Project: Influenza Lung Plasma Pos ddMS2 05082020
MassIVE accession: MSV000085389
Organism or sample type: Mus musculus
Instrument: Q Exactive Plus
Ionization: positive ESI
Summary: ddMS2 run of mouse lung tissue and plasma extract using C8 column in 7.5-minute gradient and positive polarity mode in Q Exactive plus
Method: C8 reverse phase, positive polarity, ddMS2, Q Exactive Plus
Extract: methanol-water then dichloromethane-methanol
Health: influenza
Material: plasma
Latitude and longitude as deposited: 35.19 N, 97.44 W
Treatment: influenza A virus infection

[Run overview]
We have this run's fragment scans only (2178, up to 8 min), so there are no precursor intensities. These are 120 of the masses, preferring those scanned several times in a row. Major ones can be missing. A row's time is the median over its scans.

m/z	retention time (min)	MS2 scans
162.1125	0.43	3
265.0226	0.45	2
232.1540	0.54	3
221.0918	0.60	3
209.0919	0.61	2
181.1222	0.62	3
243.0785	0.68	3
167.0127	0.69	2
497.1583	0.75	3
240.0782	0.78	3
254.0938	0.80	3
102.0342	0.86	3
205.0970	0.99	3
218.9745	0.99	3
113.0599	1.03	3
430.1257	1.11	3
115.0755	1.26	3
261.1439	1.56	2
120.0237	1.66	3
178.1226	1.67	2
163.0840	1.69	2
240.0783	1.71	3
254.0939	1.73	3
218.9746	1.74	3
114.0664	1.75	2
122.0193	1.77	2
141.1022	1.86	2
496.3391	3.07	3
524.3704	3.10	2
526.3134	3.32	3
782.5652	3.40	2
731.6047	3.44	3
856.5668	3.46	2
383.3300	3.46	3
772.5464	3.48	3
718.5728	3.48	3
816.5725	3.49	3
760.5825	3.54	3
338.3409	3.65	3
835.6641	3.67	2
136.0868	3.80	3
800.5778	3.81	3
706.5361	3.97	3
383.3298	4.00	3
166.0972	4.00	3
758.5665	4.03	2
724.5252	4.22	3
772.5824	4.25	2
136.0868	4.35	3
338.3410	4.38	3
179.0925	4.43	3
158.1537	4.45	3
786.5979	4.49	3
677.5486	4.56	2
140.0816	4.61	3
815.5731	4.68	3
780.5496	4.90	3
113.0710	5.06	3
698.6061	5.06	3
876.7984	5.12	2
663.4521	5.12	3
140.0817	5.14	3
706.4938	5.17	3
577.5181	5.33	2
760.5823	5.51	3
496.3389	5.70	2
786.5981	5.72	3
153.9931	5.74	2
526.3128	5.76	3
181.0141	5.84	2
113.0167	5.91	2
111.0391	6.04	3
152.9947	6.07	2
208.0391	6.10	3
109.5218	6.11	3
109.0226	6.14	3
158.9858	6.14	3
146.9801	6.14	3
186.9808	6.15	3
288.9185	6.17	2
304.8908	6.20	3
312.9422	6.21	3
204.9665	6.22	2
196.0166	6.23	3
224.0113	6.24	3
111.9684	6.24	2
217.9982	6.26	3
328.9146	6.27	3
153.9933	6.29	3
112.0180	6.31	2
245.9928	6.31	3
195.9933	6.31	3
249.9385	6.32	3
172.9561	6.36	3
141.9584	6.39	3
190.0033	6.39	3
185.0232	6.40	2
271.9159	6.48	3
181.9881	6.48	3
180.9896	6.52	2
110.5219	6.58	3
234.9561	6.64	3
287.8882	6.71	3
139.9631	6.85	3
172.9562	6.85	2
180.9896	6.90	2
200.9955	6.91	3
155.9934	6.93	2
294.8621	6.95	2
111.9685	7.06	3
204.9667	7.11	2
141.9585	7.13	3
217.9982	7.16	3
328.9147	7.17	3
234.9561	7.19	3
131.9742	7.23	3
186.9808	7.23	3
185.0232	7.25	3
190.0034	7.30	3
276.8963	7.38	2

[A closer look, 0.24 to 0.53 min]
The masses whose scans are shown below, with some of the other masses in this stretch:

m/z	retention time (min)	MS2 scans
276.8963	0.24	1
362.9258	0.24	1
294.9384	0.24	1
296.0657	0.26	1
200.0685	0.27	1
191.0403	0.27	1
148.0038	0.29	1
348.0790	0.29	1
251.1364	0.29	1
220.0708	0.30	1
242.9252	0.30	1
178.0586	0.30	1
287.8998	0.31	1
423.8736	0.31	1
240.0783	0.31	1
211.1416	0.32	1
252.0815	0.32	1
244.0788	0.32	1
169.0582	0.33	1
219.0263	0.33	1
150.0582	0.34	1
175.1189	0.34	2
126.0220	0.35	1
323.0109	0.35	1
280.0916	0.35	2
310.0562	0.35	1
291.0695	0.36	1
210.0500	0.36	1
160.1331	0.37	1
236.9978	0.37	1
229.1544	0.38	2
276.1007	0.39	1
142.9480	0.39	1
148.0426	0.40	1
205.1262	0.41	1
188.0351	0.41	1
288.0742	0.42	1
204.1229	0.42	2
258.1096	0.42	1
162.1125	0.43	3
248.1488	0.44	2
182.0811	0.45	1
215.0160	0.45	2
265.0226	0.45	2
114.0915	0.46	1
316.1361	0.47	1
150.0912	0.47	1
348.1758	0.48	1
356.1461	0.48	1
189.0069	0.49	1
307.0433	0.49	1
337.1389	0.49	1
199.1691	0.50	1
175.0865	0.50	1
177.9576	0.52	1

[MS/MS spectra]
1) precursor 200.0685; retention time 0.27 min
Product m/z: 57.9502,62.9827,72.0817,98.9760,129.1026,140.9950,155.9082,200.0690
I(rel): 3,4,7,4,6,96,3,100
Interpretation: Ion formula probably C7H15KNO3+. This ion alone may not settle the call.
Annotated peaks: 72.0817 = C4H10N+; 140.9950 = C4H6KO3+ loss of C3H9N; 200.0690 = precursor

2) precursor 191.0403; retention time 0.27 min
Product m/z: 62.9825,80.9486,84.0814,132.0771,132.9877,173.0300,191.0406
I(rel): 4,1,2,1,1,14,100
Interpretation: Mass differences fit H2O to 173.0300.

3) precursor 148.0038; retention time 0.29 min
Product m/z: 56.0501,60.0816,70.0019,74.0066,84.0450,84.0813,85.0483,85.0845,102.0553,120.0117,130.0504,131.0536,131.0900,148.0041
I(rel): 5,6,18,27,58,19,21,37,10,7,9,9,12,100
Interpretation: Ion formula C2H7NNaO3S+; adduct and structure open. This ion alone may not settle the call.

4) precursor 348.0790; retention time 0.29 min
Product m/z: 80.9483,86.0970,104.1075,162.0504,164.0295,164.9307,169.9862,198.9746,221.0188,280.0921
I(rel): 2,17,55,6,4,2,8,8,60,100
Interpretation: Tentative formulas, best first: C10H24NO6P2S+ 0.16. Fragments with one fitting formula: 104.1075 C5H14NO+, 86.0970 C5H12N+. Possible markers: 104.1075 (choline), 86.0970 (leucine or isoleucine immonium).

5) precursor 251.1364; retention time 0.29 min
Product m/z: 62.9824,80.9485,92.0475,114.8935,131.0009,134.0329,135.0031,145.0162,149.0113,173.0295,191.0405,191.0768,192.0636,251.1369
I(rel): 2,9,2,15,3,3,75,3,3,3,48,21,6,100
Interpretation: Ion formula C11H20N2NaO3+; adduct and structure open. This ion alone may not settle the call. Much of the strong signal is not assigned to this ion.

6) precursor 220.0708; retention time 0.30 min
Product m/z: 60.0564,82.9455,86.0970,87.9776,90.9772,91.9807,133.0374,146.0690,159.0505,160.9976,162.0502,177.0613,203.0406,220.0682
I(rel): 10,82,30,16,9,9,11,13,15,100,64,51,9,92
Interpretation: Mass differences fit C3H9N to 160.9976.

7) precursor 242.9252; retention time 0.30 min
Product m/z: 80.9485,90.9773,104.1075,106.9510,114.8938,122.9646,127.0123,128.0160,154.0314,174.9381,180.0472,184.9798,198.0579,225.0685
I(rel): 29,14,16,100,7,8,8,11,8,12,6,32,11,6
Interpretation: Likely inorganic or metal-containing ion. A better scan would help confirm this.

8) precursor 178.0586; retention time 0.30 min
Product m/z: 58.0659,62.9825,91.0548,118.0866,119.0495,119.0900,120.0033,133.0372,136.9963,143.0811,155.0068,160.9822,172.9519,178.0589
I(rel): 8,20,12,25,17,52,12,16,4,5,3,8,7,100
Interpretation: Ion formula probably C6H9N3NaO2+.

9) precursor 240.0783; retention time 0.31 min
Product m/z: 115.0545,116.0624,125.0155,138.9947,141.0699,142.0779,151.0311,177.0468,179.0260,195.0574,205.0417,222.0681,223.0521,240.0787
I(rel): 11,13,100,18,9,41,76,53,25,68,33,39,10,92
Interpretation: [M+H]+ of C12H14ClNO2; best candidate, uncertain: Hydroxynorketamine, NC1(c2ccccc2Cl)CCCC(O)C1=O. Class: Benzene and substituted derivatives.
Annotated peaks: 115.0545 = C9H7+; 116.0624 = C9H8+•; 125.0155 = C7H6Cl+; 138.9947 = C7H4ClO+; 141.0699 = C11H9+; 142.0779 = C11H10+•; 151.0311 = C9H8Cl+ loss of C3H7NO2; 177.0468 = C11H10Cl+ loss of CH5NO2; 179.0260 = C10H8ClO+ loss of C2H7NO; 195.0574 = C11H12ClO+ loss of CH3NO; 205.0417 = C12H10ClO+ loss of H2O + NH3; 222.0681 = C12H13ClNO+ loss of H2O; 223.0521 = C12H12ClO2+ loss of NH3; 240.0787 = precursor
Chance of each structure for C12H14ClNO2 [M+H]+: Hydroxynorketamine, NC1(c2ccccc2Cl)CCCC(O)C1=O, p=0.68; 2-amino-2-(2-chlorophenyl)-5-hydroxycyclohexan-1-one, NC1(c2ccccc2Cl)CCC(O)CC1=O, p=0.08; something else, p=0.24

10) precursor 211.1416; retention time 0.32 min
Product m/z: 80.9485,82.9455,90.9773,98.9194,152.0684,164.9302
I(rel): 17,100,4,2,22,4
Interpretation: Ion formula C9H20N2NaO2+; adduct and structure open. This ion alone may not settle the call. Much of the strong signal is not assigned to this ion.

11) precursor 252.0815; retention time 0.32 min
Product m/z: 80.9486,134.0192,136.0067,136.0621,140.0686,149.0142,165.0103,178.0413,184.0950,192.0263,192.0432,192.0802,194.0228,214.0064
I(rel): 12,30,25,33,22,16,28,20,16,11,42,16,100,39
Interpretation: No confident match or formula.

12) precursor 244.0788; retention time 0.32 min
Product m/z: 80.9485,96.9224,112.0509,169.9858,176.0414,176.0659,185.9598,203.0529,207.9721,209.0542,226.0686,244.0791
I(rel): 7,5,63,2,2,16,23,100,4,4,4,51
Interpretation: C8H15NNaO6+; most likely C8H15NO6 as [M+Na]+. No structure assigned. Class: Organooxygen compounds. A better scan would help confirm this.
Annotated peaks: 203.0529 = C6H12NaO6+ loss of C2H3N; 226.0686 = C8H13NNaO5+ loss of H2O; 244.0791 = precursor

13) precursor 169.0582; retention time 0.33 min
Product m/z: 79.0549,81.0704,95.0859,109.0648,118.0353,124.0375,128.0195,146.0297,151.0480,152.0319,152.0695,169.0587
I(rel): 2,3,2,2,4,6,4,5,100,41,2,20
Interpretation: C5H10N2O3, seen as [M+Na]+; assigned to Glutamine, NC(=O)CCC(N)C(=O)O. Class: Carboxylic acids and derivatives.
Annotated peaks: 124.0375 = C4H7NNaO2+ loss of CH3NO; 151.0480 = C5H8N2NaO2+ loss of H2O; 152.0319 = C5H7NNaO3+ loss of NH3; 169.0587 = precursor
Chance of each structure for C5H10N2O3 [M+Na]+: Glutamine, NC(=O)CCC(N)C(=O)O, p=0.92; something else, p=0.08

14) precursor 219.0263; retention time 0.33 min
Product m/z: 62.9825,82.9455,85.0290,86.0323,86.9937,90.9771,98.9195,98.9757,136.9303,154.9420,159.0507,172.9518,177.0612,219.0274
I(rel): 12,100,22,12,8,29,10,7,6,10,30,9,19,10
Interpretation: Fragments with one fitting formula: 85.0290 C4H5O2+.

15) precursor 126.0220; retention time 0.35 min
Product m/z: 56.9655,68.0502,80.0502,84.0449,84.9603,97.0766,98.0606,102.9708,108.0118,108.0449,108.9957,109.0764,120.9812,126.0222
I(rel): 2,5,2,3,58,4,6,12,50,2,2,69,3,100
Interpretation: C2H7NO3S, seen as [M+H]+; assigned to Taurine, NCCS(=O)(=O)O.

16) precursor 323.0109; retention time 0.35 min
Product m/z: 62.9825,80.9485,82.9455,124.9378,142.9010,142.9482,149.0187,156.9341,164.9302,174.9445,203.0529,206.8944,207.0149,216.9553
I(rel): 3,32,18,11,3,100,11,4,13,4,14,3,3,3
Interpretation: Likely inorganic or metal-containing ion.

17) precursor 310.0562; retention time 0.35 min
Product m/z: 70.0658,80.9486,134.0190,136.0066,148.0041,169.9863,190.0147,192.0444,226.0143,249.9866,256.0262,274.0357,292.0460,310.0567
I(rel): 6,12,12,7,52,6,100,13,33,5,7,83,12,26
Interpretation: C8H17NNaO8S+; most likely C8H17NO8S as [M+Na]+. No structure assigned.
Annotated peaks: 70.0658 = C4H8N+; 134.0190 = C8H6S+•; 136.0066 = C3H6NO3S+; 148.0041 = C2H7NNaO3S+; 190.0147 = C4H9NNaO4S+; 292.0460 = C8H15NNaO7S+ loss of H2O; 310.0567 = precursor
Chance of each structure for C8H17NO8S [M+Na]+: O=CC(NCCS(=O)(=O)O)C(O)C(O)C(O)CO (in silico), p=0.18; something else, p=0.82

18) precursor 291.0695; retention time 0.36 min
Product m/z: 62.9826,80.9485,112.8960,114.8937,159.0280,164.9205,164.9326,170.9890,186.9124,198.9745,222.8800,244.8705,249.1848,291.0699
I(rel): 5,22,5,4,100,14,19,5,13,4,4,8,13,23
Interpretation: [M+Na]+ of C10H12N4O5, probably Inosine, O=c1nc[nH]c2c1ncn2C1OC(CO)C(O)C1O. Class: Purine nucleosides. A better scan would help confirm this.
Annotated peaks: 159.0280 = C5H4N4NaO+; 291.0699 = precursor
Chance of each structure for C10H12N4O5 [M+Na]+: Inosine, O=c1nc[nH]c2c1ncn2C1OC(CO)C(O)C1O, p=0.89; something else, p=0.11

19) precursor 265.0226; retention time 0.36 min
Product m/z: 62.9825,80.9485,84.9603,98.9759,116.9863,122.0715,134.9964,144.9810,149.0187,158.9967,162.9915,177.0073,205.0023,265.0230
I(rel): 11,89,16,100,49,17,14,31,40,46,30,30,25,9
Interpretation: Mass differences fit C2H4O2 to 205.0023, C6H12O6 to 84.9603.

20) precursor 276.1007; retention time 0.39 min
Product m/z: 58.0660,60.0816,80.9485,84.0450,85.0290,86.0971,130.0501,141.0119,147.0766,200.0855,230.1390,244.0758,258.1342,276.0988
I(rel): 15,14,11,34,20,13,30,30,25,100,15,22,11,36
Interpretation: Tentative formulas, best first: C10H18N3O4S+ 0.58. If right, neutral C10H17N3O4S, [M+H]+. Assuming C10H18N3O4S+: fragments: 244.0758 C9H14N3O3S+, 200.0855 C8H14N3OS+, 147.0766 C5H11N2O3+, 141.0119 C5H5N2OS+, 130.0501 C5H8NO3+, 86.0971 C5H12N+, 85.0290 C4H5O2+, 84.0450 C4H6NO+, 60.0816 C3H10N+, 58.0660 C3H8N+. Mass differences fit CH4O to 244.0758.

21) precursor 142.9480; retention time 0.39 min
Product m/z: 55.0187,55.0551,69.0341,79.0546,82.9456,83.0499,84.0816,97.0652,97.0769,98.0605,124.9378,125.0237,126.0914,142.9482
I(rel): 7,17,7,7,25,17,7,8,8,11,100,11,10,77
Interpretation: Mass differences fit H2O to 124.9378.

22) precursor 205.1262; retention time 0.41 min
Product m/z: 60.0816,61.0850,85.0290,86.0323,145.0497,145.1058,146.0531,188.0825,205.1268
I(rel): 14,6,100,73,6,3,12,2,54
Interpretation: Ion formula C9H18NO4+; adduct and structure open. Class: Carboxylic acids and derivatives. The selected precursor is its M+1 isotope peak.

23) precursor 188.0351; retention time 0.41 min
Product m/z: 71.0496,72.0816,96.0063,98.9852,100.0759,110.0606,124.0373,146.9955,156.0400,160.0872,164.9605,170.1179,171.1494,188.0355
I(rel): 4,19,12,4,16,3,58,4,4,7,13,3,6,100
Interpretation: [M+Na]+ of C5H11NO3S, probably Methionine sulfoxide, C[S+]([O-])CCC(N)C(=O)O.
Annotated peaks: 71.0496 = C4H7O+; 72.0816 = C4H10N+; 96.0063 = C2H3NNaO2+ loss of C3H8OS; 100.0759 = C5H10NO+ loss of HNaO2S; 124.0373 = C4H7NNaO2+ loss of CH4OS; 188.0355 = precursor
Chance of each structure for C5H11NO3S [M+Na]+: Methionine sulfoxide, C[S+]([O-])CCC(N)C(=O)O, p=0.82; something else, p=0.18

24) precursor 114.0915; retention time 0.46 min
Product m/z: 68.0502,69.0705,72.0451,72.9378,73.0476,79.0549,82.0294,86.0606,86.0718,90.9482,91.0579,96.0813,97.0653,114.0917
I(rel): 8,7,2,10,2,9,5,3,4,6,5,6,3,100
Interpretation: C6H12NO+; most likely C6H11NO as [M+H]+. No structure assigned.
Annotated peaks: 68.0502 = C4H6N+ loss of C2H6O; 69.0705 = C5H9+ loss of CH3NO; 72.0451 = C3H6NO+ loss of C3H6; 79.0549 = C6H7+ loss of H2O + NH3; 86.0606 = C4H8NO+ loss of C2H4; 96.0813 = C6H10N+ loss of H2O; 97.0653 = C6H9O+ loss of NH3; 114.0917 = precursor
Chance of each structure: Caprolactam, OC1=NCCCCC1 as [M+H]+, p=0.34; Aminocaproic acid, NCCCCCC(=O)O as [M+H-H2O]+, p=0.04; something else, p=0.62

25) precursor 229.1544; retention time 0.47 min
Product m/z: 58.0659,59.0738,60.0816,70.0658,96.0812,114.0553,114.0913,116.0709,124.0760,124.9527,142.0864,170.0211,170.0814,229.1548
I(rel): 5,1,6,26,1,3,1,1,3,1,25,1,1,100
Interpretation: [M]+ of C11H21N2O3; best candidate, uncertain: Tmap, CC(C(=O)N1CCCC1C(=O)[O-])[N+](C)(C)C. Class: Carboxylic acids and derivatives.
Annotated peaks: 58.0659 = C3H8N+; 60.0816 = C3H10N+; 70.0658 = C4H8N+; 114.0553 = C5H8NO2+; 114.0913 = C6H12NO+; 124.0760 = C7H10NO+; 142.0864 = C7H12NO2+ loss of C4H9NO; 170.0814 = C8H12NO3+ loss of C3H9N; 229.1548 = precursor
Chance of each structure for C11H20N2O3 [M]+: Tmap, CC(C(=O)N1CCCC1C(=O)[O-])[N+](C)(C)C, p=0.70; something else, p=0.30

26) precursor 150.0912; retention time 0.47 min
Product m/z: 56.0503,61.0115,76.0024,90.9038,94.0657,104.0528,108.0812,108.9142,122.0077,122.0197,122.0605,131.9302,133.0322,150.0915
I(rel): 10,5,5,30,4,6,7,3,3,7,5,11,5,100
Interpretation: Ion formula probably C9H12NO+. The call may need more than this one scan.

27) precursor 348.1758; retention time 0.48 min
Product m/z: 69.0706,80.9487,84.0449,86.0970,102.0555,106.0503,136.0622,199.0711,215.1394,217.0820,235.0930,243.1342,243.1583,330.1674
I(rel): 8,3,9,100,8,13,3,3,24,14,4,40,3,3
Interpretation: Tentatively Ile-Glu-Ser, CCC(C)C(N)C(=O)NC(CCC(=O)O)C(=O)NC(CO)C(=O)O or a related isomer (C14H25N3O7, [M+H]+). Class: Polypeptides.
Annotated peaks: 69.0706 = C5H9+; 84.0449 = C4H6NO+; 86.0970 = C5H12N+; 102.0555 = C4H8NO2+; 106.0503 = C3H8NO3+; 215.1394 = C10H19N2O3+; 217.0820 = C8H13N2O5+; 235.0930 = C8H15N2O6+; 243.1342 = C11H19N2O4+

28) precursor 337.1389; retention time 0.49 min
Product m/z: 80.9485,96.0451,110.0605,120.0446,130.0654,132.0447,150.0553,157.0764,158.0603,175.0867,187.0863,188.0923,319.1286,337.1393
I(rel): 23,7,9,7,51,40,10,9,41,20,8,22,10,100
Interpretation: Ion formula probably C16H21N2O6+.
Annotated peaks: 96.0451 = C5H6NO+; 110.0605 = C6H8NO+; 120.0446 = C7H6NO+; 130.0654 = C9H8N+; 132.0447 = C8H6NO+; 150.0553 = C8H8NO2+; 157.0764 = C10H9N2+; 158.0603 = C10H8NO+; 175.0867 = C10H11N2O+; 188.0923 = C8H14NO4+; 337.1393 = precursor

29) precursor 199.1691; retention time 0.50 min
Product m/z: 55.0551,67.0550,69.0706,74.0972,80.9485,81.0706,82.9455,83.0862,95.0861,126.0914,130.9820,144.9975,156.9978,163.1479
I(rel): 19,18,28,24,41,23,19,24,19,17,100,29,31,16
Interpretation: Fragments with one fitting formula: 95.0861 C7H11+, 83.0862 C6H11+, 81.0706 C6H9+, 69.0706 C5H9+, 67.0550 C5H7+, 55.0551 C4H7+.

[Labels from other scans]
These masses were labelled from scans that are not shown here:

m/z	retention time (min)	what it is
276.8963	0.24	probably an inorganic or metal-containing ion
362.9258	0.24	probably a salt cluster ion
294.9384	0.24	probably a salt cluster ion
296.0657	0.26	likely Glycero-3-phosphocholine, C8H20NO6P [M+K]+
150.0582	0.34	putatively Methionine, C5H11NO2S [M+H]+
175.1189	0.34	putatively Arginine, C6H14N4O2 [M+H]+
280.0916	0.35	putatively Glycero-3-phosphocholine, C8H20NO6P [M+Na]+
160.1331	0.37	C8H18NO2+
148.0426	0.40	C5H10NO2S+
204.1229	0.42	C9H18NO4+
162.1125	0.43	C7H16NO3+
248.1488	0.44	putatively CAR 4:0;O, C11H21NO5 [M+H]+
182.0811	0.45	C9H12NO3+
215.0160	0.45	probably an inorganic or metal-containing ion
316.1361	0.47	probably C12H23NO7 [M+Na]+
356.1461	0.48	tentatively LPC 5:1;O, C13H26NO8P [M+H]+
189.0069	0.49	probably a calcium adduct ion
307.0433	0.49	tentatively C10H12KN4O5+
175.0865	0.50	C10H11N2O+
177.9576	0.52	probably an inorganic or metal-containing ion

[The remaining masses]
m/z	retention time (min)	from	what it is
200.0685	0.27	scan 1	tentatively C7H15KNO3+
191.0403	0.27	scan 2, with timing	probably [M+2Na-H]+ of the molecule that gives 169.0582 (Glutamine)
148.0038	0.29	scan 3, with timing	probably [M+Na]+ of the molecule that gives 126.0220 (likely Taurine)
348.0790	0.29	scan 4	not assigned
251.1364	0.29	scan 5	probably C11H20N2NaO3+ (the spectrum may be mixed)
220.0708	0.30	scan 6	not assigned
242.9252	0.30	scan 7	probably an inorganic or metal-containing ion
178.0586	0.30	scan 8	tentatively C6H9N3NaO2+
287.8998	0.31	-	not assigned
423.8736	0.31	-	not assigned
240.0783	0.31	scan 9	tentatively Hydroxynorketamine, C12H14ClNO2 [M+H]+
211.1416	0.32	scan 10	probably C9H20N2NaO2+ (the spectrum may be mixed)
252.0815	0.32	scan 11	not assigned
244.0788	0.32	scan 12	probably C8H15NO6 [M+Na]+
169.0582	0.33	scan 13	Glutamine, C5H10N2O3 [M+Na]+
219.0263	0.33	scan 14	not assigned
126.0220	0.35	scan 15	likely Taurine, C2H7NO3S [M+H]+
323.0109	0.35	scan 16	probably an inorganic or metal-containing ion
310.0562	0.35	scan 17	probably C8H17NO8S [M+Na]+
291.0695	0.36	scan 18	likely Inosine, C10H12N4O5 [M+Na]+
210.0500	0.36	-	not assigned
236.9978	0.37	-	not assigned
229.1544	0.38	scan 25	tentatively Tmap, C11H21N2O3 [M]+
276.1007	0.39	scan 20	not assigned
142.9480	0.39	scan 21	not assigned
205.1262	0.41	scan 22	perhaps an isotope peak of C9H18NO4+
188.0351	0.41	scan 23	likely Methionine sulfoxide, C5H11NO3S [M+Na]+
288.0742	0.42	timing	probably [M+H]+ of the molecule that gives 310.0562 (C8H17NO8S)
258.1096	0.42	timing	probably [M+H]+ of the molecule that gives 280.0916 (putatively Glycero-3-phosphocholine)
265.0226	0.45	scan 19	not assigned
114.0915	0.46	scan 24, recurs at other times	probably C6H11NO [M+H]+ (perhaps background, or a peak's tail)
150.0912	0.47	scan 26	tentatively C9H12NO+
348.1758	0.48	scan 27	tentatively Ile-Glu-Ser or an isomer, C14H25N3O7 [M+H]+
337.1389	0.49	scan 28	tentatively C16H21N2O6+
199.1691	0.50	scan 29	not assigned

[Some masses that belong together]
- At 0.33 min, 2 masses probably come from one molecule, Glutamine (C5H10N2O3): 169.0582 [M+Na]+ and 191.0403 [M+2Na-H]+.
- At 0.35 min, 2 masses probably come from one molecule, likely Taurine (C2H7NO3S): 126.0220 [M+H]+ and 148.0038 [M+Na]+.
- At 0.35 min, 2 masses probably come from one molecule, putatively Glycero-3-phosphocholine (C8H20NO6P): 280.0916 [M+Na]+ and 258.1096 [M+H]+.
- At 0.35 min, 2 masses probably come from one molecule, C8H17NO8S: 310.0562 [M+Na]+ and 288.0742 [M+H]+.